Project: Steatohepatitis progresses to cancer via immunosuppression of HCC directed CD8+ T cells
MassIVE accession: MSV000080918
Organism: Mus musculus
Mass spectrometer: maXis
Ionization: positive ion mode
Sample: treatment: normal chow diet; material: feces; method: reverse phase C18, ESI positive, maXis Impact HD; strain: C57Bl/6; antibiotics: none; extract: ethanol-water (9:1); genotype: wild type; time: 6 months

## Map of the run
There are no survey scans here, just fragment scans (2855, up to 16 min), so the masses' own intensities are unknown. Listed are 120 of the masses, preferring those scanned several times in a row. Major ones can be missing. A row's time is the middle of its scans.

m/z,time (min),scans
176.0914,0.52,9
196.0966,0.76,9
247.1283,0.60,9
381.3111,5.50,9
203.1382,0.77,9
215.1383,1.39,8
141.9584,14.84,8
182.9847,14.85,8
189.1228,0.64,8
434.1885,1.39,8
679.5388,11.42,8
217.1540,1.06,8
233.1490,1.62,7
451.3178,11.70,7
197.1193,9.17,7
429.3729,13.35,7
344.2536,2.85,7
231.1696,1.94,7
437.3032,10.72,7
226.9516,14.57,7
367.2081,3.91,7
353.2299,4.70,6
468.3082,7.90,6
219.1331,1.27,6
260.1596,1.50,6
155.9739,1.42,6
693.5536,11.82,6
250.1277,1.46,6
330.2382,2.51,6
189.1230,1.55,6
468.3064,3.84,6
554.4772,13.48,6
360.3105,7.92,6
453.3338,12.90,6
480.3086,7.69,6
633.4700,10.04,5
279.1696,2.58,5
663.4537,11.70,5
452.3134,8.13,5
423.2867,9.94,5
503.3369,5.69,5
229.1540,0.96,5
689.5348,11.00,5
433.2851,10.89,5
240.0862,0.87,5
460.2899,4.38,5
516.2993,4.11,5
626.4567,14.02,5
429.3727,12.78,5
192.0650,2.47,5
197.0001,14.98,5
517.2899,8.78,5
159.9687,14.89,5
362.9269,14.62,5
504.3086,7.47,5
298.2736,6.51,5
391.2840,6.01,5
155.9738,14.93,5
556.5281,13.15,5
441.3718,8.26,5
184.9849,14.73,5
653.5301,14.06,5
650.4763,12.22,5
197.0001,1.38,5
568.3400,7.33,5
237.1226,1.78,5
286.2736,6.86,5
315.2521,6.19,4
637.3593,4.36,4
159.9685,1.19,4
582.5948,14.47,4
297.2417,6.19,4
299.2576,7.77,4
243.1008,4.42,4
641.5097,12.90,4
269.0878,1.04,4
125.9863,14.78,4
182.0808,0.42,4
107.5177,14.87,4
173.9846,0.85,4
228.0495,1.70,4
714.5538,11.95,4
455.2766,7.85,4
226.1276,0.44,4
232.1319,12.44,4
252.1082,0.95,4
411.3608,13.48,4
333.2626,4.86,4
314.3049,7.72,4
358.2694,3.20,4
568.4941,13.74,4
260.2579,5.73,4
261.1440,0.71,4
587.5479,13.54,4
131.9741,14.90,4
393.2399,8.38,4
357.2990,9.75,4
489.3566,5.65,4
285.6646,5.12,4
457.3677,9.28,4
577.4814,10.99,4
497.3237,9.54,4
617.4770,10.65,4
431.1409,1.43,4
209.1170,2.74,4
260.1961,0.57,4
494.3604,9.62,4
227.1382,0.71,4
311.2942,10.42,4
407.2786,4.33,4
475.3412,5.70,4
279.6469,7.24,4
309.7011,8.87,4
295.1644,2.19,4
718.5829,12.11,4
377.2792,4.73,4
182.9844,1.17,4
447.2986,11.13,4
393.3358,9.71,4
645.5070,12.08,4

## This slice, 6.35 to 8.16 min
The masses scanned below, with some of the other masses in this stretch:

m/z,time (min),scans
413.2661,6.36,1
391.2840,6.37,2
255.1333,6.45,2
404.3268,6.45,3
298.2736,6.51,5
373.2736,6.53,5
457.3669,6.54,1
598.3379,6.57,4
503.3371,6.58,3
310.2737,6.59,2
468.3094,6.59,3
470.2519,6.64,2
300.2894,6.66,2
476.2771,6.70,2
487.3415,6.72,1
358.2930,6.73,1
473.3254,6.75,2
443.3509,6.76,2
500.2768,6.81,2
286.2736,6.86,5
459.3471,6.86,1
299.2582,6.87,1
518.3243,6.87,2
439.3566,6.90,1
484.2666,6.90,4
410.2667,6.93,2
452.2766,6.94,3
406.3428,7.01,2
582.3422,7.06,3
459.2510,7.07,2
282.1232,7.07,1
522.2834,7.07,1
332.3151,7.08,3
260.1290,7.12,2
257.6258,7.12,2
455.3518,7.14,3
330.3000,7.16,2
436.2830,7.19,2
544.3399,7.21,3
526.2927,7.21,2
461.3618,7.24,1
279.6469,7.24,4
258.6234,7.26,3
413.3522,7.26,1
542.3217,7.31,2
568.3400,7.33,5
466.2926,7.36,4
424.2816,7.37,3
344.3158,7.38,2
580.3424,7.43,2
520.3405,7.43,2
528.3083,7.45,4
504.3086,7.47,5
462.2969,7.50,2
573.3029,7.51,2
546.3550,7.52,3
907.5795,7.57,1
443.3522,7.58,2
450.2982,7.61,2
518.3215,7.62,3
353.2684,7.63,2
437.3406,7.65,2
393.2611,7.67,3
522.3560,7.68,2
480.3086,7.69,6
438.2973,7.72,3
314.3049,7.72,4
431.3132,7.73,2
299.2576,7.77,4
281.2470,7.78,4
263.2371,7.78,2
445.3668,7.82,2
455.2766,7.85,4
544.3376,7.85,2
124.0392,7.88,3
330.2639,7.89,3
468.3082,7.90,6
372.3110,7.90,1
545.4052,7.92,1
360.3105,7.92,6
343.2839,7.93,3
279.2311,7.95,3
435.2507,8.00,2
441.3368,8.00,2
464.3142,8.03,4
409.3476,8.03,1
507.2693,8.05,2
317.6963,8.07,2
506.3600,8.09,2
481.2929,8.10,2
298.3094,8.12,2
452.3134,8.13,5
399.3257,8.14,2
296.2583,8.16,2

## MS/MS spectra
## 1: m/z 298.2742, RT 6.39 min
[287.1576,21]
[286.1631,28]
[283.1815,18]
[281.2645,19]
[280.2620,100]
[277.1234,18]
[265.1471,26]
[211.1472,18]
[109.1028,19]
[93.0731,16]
Ion formula C18H36NO2+; adduct and structure open. Some main peaks are unassigned, so the spectrum may be mixed.

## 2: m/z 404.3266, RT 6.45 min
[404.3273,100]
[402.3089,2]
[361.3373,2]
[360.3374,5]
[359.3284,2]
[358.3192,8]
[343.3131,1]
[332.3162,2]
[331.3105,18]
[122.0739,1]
C24H42N3O2+; most likely C24H41N3O2 as [M+H]+. No structure assigned. Class: Carboxylic acids and derivatives.
Candidates for C24H41N3O2 [M+H]+, with the chance of each: 0.20 CCCCCCCCC=CCCCCCCCC1NC(C(=O)O)Cc2[nH]cnc21 (in silico); 0.80 not listed
Peak formulas, by exact mass: 331.3105 = C22H39N2+ loss of C2H3NO2; 358.3192 = C23H40N3+ loss of CH2O2; 359.3284 = C23H41N3+•; 360.3374 = C23H42N3+ loss of CO2; 404.3273 = C24H42N3O2+ precursor

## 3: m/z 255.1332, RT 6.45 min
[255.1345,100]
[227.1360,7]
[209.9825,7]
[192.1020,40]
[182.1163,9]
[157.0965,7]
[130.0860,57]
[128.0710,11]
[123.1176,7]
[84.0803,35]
C12H19N2O4+; most likely C12H18N2O4 as [M+H]+. No structure assigned. Class: Carboxylic acids and derivatives.
Candidates for C12H18N2O4 [M+H]+, with the chance of each: 0.19 Furosine, NC(CCCCNCC(=O)c1ccco1)C(=O)O; 0.81 not listed
Peak formulas, by exact mass: 84.0803 = C5H10N+; 123.1176 = C9H15+; 128.0710 = C6H10NO2+; 130.0860 = C6H12NO2+; 157.0965 = C7H13N2O2+ loss of C5H6O2; 182.1163 = C10H16NO2+ loss of C2H3NO2; 192.1020 = C11H14NO2+ loss of CH5NO2; 255.1345 = C12H19N2O4+ precursor

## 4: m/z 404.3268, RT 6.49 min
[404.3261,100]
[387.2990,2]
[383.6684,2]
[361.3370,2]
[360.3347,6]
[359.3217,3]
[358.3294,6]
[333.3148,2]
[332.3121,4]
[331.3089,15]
Tentative composition C24H42N3O2+. This scan alone may not settle the call.

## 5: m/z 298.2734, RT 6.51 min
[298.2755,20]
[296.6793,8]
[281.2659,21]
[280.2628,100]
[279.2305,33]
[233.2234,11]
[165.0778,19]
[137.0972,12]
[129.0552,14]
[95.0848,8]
Ion formula C18H36NO2+; adduct and structure open.

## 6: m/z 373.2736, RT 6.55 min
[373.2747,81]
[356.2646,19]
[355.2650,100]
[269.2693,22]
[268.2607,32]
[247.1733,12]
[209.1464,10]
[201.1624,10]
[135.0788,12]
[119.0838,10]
Tentative composition C24H37O3+.
Peak formulas, by exact mass: 201.1624 = C15H21+; 355.2650 = C24H35O2+ loss of H2O; 373.2747 = C24H37O3+ precursor

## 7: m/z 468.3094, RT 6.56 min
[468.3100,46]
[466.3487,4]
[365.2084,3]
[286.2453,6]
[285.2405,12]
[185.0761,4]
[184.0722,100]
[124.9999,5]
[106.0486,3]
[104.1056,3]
LPC 14:0, C22H46NO7P, [M+H]+; lysophosphatidylcholine by its class-specific fragments.
Peak formulas, by exact mass: 124.9999 = C2H6O4P+; 184.0722 = C5H15NO4P+; 285.2405 = C17H33O3+; 468.3100 = C22H47NO7P+ precursor

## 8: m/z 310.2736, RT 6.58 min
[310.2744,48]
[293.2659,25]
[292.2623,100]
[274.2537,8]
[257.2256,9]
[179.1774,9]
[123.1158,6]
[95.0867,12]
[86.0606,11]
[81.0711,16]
Ion formula C19H36NO2+; adduct and structure open.
Peak formulas, by exact mass: 86.0606 = C4H8NO+; 123.1158 = C9H15+; 257.2256 = C19H29+ loss of 2 H2O + NH3; 274.2537 = C19H32N+ loss of 2 H2O; 292.2623 = C19H34NO+ loss of H2O; 310.2744 = C19H36NO2+ precursor

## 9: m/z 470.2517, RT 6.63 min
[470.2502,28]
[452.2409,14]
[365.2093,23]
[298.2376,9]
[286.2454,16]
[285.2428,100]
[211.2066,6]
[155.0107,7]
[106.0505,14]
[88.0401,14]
A weak lead: LPS 14:0, C20H40NO9P, [M+H]+.
Peak formulas, by exact mass: 88.0401 = C3H6NO2+; 106.0505 = C3H8NO3+; 155.0107 = C3H8O5P+; 211.2066 = C14H27O+; 285.2428 = C17H33O3+; 298.2376 = C17H32NO3+; 365.2093 = C17H34O6P+; 452.2409 = C20H39NO8P+ loss of H2O; 470.2502 = C20H41NO9P+ precursor

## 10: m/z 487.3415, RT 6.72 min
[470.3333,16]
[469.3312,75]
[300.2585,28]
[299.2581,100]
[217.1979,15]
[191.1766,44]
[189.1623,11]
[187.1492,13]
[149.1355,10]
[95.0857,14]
C30H47O5+; most likely C30H46O5 as [M+H]+. No structure assigned.
Candidates for C30H46O5 [M+H]+, with the chance of each: 0.05 Quillaic acid, CC1(C)CCC2(C(=O)O)C(O)CC3(C)C(=CCC4C5(C)CCC(O)C(C)(C=O)C5CCC43C)C2C1; 0.05 CC1(C(=O)O)CCC2(C(=O)O)CCC3(C)C(=CCC4C5(C)CCC(O)C(C)(C)C5CCC43C)C2C1; 0.04 Quinovic acid, CC1CCC2(C(=O)O)CCC3(C(=O)O)C(=CCC4C5(C)CCC(O)C(C)(C)C5CCC43C)C2C1C; 0.86 not listed
Peak formulas, by exact mass: 95.0857 = C7H11+; 187.1492 = C14H19+; 299.2581 = C18H35O3+; 469.3312 = C30H45O4+ loss of H2O

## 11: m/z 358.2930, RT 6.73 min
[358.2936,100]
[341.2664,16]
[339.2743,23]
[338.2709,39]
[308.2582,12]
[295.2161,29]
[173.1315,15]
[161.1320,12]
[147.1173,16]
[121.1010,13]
Tentative composition C20H40NO4+. This scan alone may not settle the call.

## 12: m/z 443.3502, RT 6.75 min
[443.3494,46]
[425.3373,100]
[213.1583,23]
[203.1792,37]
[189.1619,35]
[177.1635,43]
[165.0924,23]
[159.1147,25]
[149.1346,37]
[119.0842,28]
Ion formula C29H47O3+; adduct and structure open.

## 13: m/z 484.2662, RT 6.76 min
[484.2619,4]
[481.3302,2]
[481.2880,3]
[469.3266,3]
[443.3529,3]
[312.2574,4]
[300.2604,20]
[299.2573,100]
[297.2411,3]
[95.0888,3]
Tentative composition C21H43NO9P+.
Peak formulas, by exact mass: 299.2573 = C18H35O3+; 484.2619 = C21H43NO9P+ precursor

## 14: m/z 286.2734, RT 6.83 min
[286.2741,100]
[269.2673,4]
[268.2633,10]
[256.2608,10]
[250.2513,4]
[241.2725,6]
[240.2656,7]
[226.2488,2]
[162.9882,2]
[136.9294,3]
Ion formula C17H36NO2+; adduct and structure open.

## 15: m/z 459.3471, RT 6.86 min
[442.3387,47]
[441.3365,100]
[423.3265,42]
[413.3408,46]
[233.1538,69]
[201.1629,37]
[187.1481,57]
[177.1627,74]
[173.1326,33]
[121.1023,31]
C29H47O4+; most likely C29H46O4 as [M+H]+. No structure assigned.
Peak formulas, by exact mass: 173.1326 = C13H17+; 177.1627 = C13H21+; 187.1481 = C14H19+; 201.1629 = C15H21+; 233.1538 = C15H21O2+; 413.3408 = C28H45O2+ loss of CH2O2; 423.3265 = C29H43O2+ loss of 2 H2O; 441.3365 = C29H45O3+ loss of H2O

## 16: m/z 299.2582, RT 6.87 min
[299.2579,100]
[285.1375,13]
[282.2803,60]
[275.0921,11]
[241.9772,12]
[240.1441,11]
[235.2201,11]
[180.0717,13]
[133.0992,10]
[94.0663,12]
No confident match or formula.

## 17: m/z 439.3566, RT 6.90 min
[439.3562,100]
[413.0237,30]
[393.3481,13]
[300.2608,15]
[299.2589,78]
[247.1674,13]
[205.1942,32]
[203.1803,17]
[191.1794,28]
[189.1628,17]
Ion formula C30H47O2+; adduct and structure open. This scan alone may not settle the call.

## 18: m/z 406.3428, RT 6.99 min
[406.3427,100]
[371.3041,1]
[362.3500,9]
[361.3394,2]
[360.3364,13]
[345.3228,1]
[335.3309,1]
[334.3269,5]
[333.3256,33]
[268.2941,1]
C24H44N3O2+; most likely C24H43N3O2 as [M+H]+. No structure assigned.
Peak formulas, by exact mass: 333.3256 = C22H41N2+ loss of C2H3NO2; 360.3364 = C23H42N3+ loss of CH2O2; 406.3427 = C24H44N3O2+ precursor

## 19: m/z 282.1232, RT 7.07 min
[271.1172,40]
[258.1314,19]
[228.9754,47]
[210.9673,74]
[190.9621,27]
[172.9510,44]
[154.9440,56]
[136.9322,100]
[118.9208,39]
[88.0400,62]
Fragments with one fitting formula: 88.0400 C3H6NO2+.

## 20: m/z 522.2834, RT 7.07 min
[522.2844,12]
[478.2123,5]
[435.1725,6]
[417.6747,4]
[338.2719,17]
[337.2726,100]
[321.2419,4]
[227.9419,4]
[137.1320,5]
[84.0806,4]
Ion formula C24H45NO9P+; adduct and structure open. This scan alone may not settle the call.
Peak formulas, by exact mass: 84.0806 = C5H10N+; 137.1320 = C10H17+; 337.2726 = C21H37O3+; 522.2844 = C24H45NO9P+ precursor

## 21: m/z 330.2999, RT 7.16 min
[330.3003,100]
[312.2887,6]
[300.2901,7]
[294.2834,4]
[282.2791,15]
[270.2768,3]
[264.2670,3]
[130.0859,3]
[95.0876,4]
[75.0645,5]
Ion formula C19H40NO3+; adduct and structure open.
Peak formulas, by exact mass: 130.0859 = C6H12NO2+; 264.2670 = C18H34N+; 282.2791 = C18H36NO+ loss of CH4O2; 300.2901 = C18H38NO2+ loss of CH2O; 312.2887 = C19H38NO2+ loss of H2O; 330.3003 = C19H40NO3+ precursor

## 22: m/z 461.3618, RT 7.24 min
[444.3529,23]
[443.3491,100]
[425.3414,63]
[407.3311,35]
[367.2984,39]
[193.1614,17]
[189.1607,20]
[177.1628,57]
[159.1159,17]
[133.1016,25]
Ion formula C29H49O4+; adduct and structure open.
Peak formulas, by exact mass: 133.1016 = C10H13+; 159.1159 = C12H15+; 177.1628 = C13H21+; 367.2984 = C26H39O+; 407.3311 = C29H43O+ loss of 3 H2O; 425.3414 = C29H45O2+ loss of 2 H2O; 443.3491 = C29H47O3+ loss of H2O

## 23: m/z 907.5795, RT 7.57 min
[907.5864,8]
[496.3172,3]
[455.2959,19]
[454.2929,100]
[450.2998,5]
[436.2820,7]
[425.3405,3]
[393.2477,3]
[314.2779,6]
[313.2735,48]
Ion formula C42H89N2O14P2+; adduct and structure open. Class: Glycerophospholipids.
Peak formulas, by exact mass: 313.2735 = C19H37O3+; 907.5864 = C42H89N2O14P2+ precursor

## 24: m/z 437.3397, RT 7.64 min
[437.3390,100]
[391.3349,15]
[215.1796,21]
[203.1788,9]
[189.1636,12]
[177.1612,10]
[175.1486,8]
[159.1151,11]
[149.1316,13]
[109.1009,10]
Ion formula C30H45O2+; adduct and structure open.
Peak formulas, by exact mass: 109.1009 = C8H13+; 149.1316 = C11H17+; 175.1486 = C13H19+; 189.1636 = C14H21+; 203.1788 = C15H23+; 215.1796 = C16H23+; 391.3349 = C29H43+ loss of CH2O2; 437.3390 = C30H45O2+ precursor

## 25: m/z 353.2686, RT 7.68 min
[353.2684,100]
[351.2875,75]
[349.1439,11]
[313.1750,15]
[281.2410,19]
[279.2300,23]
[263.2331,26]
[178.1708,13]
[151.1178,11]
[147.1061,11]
Tentative composition C21H37O4+. This scan alone may not settle the call. Some main peaks are unassigned, so the spectrum may be mixed.

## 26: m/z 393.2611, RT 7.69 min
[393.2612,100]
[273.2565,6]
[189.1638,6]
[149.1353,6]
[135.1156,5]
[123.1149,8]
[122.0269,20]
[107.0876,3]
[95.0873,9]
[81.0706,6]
Tentative composition C23H37O5+. This scan alone may not settle the call.

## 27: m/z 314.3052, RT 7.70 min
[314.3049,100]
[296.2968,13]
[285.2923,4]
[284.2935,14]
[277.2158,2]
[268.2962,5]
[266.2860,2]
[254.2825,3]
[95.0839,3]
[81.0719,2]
Ion formula C19H40NO2+; adduct and structure open. This scan alone may not settle the call.

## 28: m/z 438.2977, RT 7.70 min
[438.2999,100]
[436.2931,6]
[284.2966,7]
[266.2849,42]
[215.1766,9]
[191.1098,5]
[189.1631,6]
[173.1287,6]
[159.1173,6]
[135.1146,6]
Tentative composition C21H45NO6P+.
Candidates for C21H44NO6P [M+H]+, with the chance of each: 0.14 CCCCCCCCCCCCCCCC(O)C(COP(=O)(O)OC)NC(C)=O; 0.86 not listed
Peak formulas, by exact mass: 159.1173 = C12H15+; 189.1631 = C14H21+; 266.2849 = C18H36N+; 438.2999 = C21H45NO6P+ precursor

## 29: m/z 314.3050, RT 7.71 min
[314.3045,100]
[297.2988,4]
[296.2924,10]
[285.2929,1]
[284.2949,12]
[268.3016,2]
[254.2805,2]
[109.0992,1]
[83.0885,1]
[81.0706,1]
Ion formula C19H40NO2+; adduct and structure open. This scan alone may not settle the call.

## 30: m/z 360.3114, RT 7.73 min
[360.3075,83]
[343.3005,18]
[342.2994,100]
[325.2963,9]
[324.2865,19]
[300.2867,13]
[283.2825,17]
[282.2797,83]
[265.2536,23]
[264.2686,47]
Candidate ion formulas, none certain: C20H42NO4+ 0.88. Top candidate: [M+H]+ of C20H41NO4. Assuming C20H42NO4+: assigned product ions: 342.2994 C20H40NO3+, 282.2797 C18H36NO+, 265.2536 C18H33O+, 264.2686 C18H34N+.

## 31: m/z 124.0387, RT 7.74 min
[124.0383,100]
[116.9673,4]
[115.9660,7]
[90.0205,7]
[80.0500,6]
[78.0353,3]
Ion formula C6H6NO2+; adduct and structure open. This scan alone may not settle the call.

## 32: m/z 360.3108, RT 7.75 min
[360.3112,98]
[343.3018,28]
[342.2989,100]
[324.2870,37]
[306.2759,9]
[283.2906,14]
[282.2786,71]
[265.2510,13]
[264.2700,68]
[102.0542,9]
A weak lead: Cer 20:0;O3, C20H41NO4, [M+H]+.
Peak formulas, by exact mass: 102.0542 = C4H8NO2+; 264.2700 = C18H34N+; 265.2510 = C18H33O+; 282.2786 = C18H36NO+ loss of C2H6O3; 342.2989 = C20H40NO3+ loss of H2O; 360.3112 = C20H42NO4+ precursor

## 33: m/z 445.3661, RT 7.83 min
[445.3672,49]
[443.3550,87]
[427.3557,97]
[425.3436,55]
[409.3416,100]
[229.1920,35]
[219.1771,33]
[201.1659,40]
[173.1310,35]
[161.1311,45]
Tentative composition C29H49O3+. Some main peaks are unassigned, so the spectrum may be mixed.

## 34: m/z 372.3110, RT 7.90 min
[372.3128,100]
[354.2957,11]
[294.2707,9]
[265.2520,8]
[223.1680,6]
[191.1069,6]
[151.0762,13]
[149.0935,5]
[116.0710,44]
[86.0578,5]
Tentative composition C21H42NO4+.
Peak formulas, by exact mass: 116.0710 = C5H10NO2+; 151.0762 = C9H11O2+; 191.1069 = C12H15O2+; 265.2520 = C18H33O+; 372.3128 = C21H42NO4+ precursor

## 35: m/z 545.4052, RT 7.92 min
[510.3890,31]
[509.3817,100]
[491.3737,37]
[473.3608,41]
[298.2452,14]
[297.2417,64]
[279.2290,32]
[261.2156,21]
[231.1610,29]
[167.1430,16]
Losses from the precursor: 3 H2O to 491.3737.

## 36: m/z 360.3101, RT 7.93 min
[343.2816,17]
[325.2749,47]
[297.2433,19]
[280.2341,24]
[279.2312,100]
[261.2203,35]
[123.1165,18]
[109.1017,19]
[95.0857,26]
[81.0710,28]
C20H42NO4+; most likely C20H38O4 as [M+NH4]+. No structure assigned.
Peak formulas, by exact mass: 95.0857 = C7H11+; 109.1017 = C8H13+; 123.1165 = C9H15+; 261.2203 = C18H29O+; 279.2312 = C18H31O2+; 297.2433 = C18H33O3+; 325.2749 = C20H37O3+ loss of H2O + NH3

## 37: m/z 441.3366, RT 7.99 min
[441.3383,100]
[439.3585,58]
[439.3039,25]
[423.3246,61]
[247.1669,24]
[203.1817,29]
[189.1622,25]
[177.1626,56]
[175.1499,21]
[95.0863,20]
Tentative composition C29H45O3+.

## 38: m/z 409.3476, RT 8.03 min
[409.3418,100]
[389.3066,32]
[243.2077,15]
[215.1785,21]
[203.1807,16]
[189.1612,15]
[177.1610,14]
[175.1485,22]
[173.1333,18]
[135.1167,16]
Fragments with one fitting formula: 173.1333 C13H17+, 135.1167 C10H15+.

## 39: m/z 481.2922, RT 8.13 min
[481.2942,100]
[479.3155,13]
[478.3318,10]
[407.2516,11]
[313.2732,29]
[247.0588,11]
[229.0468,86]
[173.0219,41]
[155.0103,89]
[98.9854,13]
Tentative composition C23H46O8P+. This ion alone may not settle the call.
Peak formulas, by exact mass: 155.0103 = C3H8O5P+; 173.0219 = C3H10O6P+; 229.0468 = C6H14O7P+; 313.2732 = C19H37O3+; 481.2942 = C23H46O8P+ precursor

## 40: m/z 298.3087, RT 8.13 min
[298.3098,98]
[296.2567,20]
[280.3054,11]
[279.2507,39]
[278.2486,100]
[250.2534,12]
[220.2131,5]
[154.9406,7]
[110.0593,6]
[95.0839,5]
Tentative composition C19H40NO+. Some main peaks are unassigned, so the spectrum may be mixed.

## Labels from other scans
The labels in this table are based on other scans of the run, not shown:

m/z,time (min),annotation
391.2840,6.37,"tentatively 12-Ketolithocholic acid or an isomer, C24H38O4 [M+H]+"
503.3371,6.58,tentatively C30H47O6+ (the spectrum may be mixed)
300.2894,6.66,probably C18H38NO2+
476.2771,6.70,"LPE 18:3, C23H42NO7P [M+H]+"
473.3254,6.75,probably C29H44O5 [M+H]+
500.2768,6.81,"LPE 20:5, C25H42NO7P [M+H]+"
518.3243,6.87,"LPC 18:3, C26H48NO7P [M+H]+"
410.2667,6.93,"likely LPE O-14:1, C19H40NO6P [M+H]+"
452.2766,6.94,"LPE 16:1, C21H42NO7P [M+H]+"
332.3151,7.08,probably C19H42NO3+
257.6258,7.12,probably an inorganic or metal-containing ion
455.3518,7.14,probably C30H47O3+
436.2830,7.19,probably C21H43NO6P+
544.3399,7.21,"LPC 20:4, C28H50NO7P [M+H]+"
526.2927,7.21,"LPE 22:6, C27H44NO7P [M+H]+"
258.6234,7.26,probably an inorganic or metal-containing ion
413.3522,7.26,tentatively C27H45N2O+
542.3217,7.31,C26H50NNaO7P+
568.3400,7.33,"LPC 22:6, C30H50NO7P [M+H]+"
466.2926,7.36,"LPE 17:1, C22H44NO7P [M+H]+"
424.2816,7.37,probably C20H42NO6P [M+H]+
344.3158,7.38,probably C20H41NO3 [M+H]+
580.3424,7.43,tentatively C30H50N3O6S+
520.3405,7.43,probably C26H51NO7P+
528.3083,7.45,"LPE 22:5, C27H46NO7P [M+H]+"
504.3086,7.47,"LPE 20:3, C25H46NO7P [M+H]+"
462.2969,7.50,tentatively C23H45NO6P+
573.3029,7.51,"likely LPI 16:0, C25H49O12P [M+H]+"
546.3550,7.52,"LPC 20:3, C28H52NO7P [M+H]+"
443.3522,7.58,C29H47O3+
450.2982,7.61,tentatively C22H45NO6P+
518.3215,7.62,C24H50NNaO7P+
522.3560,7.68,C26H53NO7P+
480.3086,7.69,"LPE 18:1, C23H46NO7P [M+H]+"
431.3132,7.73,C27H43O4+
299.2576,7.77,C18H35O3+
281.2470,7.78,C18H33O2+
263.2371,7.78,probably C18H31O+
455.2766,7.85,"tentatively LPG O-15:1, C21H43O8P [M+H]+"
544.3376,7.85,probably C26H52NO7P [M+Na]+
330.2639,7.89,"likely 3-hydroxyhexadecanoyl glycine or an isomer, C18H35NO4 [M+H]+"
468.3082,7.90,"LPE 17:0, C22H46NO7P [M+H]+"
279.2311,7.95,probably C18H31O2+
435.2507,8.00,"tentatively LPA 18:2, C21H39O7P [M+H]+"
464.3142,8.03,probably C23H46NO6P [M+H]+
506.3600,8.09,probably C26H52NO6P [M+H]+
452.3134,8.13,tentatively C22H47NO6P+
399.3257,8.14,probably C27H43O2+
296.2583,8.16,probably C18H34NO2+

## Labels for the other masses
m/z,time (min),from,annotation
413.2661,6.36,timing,probably [M+Na]+ of the molecule that gives 391.2840 (tentatively 12-Ketolithocholic acid or an isomer)
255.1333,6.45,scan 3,probably C12H18N2O4 [M+H]+
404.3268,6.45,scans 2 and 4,probably C24H41N3O2 [M+H]+
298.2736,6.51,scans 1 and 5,probably C18H36NO2+ (the spectrum may be mixed)
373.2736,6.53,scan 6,tentatively C24H37O3+
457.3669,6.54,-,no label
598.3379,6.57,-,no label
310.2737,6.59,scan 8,C19H36NO2+
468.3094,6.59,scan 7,"LPC 14:0, C22H46NO7P [M+H]+"
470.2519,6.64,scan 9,"tentatively LPS 14:0, C20H40NO9P [M+H]+"
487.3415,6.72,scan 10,probably C30H46O5 [M+H]+
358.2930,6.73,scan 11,tentatively C20H40NO4+
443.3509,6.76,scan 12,probably C29H47O3+
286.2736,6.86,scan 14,probably C17H36NO2+
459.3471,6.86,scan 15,probably C29H46O4 [M+H]+
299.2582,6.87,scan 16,no label
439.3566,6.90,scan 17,probably C30H47O2+
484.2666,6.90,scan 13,tentatively C21H43NO9P+
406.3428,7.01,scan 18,probably C24H43N3O2 [M+H]+
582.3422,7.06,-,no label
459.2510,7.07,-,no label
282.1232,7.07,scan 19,no label
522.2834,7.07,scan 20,probably C24H45NO9P+
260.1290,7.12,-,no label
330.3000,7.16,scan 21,C19H40NO3+
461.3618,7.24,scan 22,C29H49O4+
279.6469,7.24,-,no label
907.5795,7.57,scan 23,C42H89N2O14P2+
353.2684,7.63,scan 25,tentatively C21H37O4+ (the spectrum may be mixed)
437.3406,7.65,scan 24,C30H45O2+
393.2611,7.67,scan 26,tentatively C23H37O5+
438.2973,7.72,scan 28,tentatively C21H45NO6P+
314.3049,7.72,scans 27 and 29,probably C19H40NO2+
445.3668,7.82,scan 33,tentatively C29H49O3+ (the spectrum may be mixed)
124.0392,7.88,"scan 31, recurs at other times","probably C6H6NO2+ (perhaps background, or a peak's tail)"
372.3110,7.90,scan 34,tentatively C21H42NO4+
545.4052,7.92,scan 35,no label
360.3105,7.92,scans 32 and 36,"tentatively Cer 20:0;O3, C20H41NO4 [M+H]+"
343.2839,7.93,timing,probably [M+H-NH3]+ of the molecule that gives 360.3105 (tentatively Cer 20:0;O3)
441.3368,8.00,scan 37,tentatively C29H45O3+
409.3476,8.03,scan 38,no label
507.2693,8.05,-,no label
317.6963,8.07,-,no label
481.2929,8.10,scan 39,tentatively C23H46O8P+
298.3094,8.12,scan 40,tentatively C19H40NO+ (the spectrum may be mixed)

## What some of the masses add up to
- At 6.37 min, 2 masses probably come from one molecule, tentatively 12-Ketolithocholic acid or an isomer (C24H38O4): 391.2840 [M+H]+ and 413.2661 [M+Na]+.
- At 7.92 min, 2 masses probably come from one molecule, tentatively Cer 20:0;O3 (C20H41NO4): 360.3105 [M+H]+ and 343.2839 [M+H-NH3]+.